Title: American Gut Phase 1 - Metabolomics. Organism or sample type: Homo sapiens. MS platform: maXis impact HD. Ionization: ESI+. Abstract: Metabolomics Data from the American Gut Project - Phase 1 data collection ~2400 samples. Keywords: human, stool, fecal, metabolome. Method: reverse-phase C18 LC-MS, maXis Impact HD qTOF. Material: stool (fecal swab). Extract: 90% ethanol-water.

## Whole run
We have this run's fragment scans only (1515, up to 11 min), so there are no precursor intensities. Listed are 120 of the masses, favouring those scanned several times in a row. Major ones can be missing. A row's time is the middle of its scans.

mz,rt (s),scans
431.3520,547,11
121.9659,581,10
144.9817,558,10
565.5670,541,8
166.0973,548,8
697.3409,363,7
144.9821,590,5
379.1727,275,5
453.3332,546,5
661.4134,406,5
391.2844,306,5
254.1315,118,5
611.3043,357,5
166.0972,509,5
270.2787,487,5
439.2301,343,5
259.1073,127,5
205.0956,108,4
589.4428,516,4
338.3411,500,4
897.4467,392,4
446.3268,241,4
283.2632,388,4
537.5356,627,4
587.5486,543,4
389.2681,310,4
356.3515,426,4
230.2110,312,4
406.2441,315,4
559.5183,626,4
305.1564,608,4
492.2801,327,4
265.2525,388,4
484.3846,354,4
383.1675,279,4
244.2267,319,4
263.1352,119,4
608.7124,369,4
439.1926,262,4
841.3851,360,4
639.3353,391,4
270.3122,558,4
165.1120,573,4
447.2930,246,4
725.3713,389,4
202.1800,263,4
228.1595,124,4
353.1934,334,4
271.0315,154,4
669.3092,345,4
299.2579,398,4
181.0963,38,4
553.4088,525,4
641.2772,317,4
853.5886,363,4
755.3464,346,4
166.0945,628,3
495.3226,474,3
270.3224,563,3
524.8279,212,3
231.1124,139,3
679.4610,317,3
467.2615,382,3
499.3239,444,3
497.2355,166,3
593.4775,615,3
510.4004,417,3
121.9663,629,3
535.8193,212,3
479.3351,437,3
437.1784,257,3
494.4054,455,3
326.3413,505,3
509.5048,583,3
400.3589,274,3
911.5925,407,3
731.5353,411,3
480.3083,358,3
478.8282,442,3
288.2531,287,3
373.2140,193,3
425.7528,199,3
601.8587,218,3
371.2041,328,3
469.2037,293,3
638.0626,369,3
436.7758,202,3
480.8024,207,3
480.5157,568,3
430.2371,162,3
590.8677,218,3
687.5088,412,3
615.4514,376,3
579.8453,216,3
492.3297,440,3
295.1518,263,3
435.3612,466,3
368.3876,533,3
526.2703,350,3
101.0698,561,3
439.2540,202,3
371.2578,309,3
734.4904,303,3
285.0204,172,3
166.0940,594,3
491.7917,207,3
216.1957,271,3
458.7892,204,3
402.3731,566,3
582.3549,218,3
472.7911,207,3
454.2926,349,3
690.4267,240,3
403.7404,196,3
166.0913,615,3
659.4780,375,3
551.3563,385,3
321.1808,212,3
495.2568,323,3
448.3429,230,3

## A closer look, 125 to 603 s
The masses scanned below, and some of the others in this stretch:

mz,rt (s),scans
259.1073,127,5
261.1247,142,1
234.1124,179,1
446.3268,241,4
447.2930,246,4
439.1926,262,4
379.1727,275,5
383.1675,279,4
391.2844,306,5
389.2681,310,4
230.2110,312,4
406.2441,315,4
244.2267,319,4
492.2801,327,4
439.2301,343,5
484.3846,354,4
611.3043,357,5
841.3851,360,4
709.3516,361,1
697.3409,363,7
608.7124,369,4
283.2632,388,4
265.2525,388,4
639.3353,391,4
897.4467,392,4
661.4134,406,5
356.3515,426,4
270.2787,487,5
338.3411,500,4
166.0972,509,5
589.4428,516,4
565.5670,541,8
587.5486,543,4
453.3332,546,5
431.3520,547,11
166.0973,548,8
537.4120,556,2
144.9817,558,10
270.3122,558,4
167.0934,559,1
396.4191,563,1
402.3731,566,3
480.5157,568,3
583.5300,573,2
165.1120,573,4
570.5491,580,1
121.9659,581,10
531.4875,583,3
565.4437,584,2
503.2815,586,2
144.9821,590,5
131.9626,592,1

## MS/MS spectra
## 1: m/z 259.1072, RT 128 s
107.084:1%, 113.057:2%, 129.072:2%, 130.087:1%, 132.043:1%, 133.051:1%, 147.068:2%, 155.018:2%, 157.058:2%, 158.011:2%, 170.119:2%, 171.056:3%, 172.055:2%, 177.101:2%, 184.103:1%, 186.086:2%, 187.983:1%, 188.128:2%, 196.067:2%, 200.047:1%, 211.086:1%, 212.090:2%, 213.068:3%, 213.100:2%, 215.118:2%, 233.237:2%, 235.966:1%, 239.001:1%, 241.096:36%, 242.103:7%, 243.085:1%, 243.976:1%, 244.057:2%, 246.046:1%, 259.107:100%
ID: Likely formula C14H14N2O3 ([M+H]+, ion C14H15N2O3+). Estimated probability 0.84.
Peaks:
  177.101 C10H13N2O+ (loss of C4H2O2)
  215.118 C13H15N2O+ (loss of CO2)
  241.096 C14H13N2O2+ (loss of H2O)
  242.103 C14H14N2O2+•
  259.107 C14H15N2O3+ precursor

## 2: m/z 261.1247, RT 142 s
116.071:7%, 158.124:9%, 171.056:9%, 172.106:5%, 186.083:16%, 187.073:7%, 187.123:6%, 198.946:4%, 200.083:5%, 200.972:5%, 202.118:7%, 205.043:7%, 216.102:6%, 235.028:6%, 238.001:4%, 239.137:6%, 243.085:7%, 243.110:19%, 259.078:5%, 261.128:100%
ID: Precursor loses CH3NO to 216.102, C2H2O3 to 187.123. No formula scored well. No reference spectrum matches.

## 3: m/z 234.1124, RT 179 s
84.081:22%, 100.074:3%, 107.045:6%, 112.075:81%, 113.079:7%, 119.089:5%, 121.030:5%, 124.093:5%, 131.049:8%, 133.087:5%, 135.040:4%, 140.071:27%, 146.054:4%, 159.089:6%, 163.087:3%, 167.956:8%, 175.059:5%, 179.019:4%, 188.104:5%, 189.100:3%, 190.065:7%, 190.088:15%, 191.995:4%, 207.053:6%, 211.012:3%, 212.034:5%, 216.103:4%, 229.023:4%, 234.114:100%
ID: Tentative formulas, best first: C13H16NO3+ 0.97. If right, neutral C13H15NO3, [M+H]+. Under C13H16NO3+: fragments: 140.071 C7H10NO2+, 131.049 C9H7O+, 112.075 C6H10NO+, 84.081 C5H10N+. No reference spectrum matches.

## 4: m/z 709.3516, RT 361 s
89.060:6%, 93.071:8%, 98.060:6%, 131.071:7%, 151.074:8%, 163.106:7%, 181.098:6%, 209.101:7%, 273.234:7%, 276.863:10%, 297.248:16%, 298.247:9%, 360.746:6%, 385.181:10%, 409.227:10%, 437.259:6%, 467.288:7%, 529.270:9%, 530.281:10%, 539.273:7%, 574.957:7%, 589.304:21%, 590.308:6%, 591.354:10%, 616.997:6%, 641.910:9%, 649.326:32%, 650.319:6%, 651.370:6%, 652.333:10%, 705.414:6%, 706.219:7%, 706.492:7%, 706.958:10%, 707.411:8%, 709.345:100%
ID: Precursor loses C2H4O2 to 649.326. Small ions: 163.106 C6H15N2O3+, 131.071 C6H11O3+, 98.060 C5H8NO+, 89.060 C4H9O2+. No formula scored well. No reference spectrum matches.

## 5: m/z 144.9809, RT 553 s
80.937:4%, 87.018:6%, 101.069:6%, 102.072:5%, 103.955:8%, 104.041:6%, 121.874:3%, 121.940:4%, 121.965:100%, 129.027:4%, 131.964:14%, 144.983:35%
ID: Likely inorganic or metal-containing ion. Estimated probability 0.80.

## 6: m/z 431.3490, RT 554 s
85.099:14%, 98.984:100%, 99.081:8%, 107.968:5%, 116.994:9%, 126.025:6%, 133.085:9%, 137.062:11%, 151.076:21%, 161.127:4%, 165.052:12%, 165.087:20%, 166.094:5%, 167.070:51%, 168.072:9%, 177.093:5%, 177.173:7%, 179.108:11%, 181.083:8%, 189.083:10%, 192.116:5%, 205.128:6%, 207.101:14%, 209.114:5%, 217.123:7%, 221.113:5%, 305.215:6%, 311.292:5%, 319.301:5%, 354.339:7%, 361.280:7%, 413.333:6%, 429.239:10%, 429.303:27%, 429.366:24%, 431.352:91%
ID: Ion formula probably C28H47O3+. This scan alone may not settle the call. Some main peaks are unassigned, so the spectrum may be mixed.

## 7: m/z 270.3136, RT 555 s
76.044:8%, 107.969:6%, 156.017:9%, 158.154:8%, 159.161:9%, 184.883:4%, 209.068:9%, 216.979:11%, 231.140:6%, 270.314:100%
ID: Ion formula probably C18H40N+. This scan alone may not settle the call.

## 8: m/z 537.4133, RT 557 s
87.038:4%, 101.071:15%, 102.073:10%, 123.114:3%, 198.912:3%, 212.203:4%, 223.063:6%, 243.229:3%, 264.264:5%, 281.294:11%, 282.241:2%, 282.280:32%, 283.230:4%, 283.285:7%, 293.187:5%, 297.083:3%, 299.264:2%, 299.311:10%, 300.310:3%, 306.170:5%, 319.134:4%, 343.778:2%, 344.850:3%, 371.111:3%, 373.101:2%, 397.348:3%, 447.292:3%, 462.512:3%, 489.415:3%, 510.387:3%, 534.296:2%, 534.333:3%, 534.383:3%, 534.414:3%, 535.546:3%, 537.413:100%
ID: Ion formula probably C30H58NaO6+. Another ion of the same compound would help confirm this.

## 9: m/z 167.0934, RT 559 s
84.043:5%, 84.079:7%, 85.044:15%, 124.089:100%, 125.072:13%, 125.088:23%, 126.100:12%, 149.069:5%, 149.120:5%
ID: Ion formula probably C7H11N4O+. This scan alone may not settle the call. Some main peaks are unassigned, so the spectrum may be mixed.

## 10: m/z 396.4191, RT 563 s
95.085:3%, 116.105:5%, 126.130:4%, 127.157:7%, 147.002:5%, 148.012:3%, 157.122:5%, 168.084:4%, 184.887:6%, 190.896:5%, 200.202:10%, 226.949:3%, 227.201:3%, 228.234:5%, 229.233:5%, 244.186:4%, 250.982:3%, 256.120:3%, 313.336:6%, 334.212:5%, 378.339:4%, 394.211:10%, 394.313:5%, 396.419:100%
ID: Ion formula probably C26H54NO+. This scan alone may not settle the call.

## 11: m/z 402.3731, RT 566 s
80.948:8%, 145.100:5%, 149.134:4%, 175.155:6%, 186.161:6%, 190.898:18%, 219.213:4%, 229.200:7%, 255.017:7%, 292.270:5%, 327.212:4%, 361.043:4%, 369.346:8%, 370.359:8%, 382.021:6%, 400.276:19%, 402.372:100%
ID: Ion formula probably C27H48NO+. This scan alone may not settle the call.

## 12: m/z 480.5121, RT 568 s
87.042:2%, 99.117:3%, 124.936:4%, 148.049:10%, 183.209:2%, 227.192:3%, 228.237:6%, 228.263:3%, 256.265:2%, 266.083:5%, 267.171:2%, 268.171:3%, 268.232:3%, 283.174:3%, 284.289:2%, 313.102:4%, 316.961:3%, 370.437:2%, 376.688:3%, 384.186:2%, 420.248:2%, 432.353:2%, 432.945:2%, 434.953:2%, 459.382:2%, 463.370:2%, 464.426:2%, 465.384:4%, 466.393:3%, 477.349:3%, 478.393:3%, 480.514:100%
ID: Ion formula probably C32H66NO+. This scan alone may not settle the call.

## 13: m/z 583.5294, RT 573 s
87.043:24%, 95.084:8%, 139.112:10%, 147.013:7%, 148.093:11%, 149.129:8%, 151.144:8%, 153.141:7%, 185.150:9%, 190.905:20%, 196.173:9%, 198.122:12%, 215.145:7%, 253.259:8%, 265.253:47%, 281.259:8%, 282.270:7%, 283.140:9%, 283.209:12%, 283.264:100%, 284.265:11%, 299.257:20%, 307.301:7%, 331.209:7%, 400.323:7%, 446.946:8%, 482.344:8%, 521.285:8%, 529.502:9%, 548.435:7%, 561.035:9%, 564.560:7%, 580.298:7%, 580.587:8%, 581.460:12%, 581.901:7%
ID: Ion formula probably C36H71O5+.

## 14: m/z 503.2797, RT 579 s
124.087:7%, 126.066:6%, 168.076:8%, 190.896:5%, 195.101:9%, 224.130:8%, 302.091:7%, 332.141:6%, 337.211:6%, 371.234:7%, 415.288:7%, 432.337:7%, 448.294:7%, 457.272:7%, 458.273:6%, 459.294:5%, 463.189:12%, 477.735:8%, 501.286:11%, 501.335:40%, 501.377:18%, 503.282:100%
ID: Precursor loses CH2O2 to 457.272. Small ions: 168.076 C7H10N3O2+. No formula scored well. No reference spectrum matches.

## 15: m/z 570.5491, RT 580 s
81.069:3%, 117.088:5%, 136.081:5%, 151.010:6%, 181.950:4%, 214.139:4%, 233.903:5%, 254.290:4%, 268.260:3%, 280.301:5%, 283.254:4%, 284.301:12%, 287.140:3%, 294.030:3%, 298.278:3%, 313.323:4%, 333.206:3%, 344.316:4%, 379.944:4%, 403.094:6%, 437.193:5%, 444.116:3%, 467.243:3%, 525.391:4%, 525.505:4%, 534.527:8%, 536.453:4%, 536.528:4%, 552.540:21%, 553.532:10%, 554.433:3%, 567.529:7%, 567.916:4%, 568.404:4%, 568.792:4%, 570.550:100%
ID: Precursor loses 2 H2O to 534.527. Small ions: 81.069 C6H9+. No formula scored well. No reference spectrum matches.

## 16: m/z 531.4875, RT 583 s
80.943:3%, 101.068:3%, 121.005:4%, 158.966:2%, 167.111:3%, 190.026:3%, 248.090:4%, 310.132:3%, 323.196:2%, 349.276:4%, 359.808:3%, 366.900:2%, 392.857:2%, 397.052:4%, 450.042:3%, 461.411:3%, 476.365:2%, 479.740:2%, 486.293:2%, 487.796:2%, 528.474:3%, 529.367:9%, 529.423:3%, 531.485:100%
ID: Ion formula probably C32H64N2NaO2+. Another ion of the same compound would help confirm this.

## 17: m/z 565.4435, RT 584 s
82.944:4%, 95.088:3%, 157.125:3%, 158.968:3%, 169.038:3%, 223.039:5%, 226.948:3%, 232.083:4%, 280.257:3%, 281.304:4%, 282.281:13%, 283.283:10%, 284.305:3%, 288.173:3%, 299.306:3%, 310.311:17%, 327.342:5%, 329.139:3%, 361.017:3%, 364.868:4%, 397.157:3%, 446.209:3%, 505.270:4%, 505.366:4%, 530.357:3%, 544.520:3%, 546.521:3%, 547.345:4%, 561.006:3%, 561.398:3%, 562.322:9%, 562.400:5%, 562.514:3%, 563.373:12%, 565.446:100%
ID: Ion formula probably C32H62NaO6+. Another ion of the same compound would help confirm this.

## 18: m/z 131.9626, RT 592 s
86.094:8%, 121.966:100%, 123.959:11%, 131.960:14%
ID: Likely inorganic or metal-containing ion. Estimated probability 0.80.

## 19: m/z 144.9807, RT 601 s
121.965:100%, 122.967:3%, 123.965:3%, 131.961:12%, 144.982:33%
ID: Likely inorganic or metal-containing ion. Estimated probability 0.80.

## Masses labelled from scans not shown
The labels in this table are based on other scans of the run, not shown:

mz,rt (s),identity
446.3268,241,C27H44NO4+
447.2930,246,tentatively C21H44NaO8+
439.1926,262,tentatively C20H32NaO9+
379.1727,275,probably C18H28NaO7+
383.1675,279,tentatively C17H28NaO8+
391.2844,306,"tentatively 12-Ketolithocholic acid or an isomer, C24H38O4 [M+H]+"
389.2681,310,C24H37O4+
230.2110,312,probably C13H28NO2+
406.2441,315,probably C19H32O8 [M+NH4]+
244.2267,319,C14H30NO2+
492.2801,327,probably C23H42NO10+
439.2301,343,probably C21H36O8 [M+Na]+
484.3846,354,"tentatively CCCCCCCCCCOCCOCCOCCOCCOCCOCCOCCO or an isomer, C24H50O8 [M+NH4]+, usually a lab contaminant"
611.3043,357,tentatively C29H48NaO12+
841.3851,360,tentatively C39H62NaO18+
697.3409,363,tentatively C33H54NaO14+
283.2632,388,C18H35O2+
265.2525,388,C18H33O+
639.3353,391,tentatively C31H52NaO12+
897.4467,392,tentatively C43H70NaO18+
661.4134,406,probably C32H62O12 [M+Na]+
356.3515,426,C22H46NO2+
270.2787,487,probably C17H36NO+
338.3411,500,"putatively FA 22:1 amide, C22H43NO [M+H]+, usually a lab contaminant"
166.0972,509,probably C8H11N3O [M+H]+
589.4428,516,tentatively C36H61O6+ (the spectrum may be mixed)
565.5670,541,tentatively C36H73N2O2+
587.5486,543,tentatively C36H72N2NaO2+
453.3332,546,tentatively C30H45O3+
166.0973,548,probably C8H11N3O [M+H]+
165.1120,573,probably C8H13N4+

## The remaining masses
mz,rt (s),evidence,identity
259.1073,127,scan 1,probably C14H14N2O3 [M+H]+
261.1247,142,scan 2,unassigned
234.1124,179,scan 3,unassigned
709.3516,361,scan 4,unassigned
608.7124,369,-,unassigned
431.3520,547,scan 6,tentatively C28H47O3+ (the spectrum may be mixed)
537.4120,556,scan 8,tentatively C30H58NaO6+
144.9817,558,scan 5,probably an inorganic or metal-containing ion
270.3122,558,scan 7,tentatively C18H40N+
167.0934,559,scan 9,tentatively C7H11N4O+ (the spectrum may be mixed)
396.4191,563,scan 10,tentatively C26H54NO+
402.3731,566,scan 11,tentatively C27H48NO+
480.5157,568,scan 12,tentatively C32H66NO+
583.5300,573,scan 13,tentatively C36H71O5+
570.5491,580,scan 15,unassigned
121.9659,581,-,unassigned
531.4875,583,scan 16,tentatively C32H64N2NaO2+
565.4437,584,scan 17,tentatively C32H62NaO6+
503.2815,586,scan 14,unassigned
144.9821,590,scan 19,probably an inorganic or metal-containing ion
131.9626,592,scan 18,probably an inorganic or metal-containing ion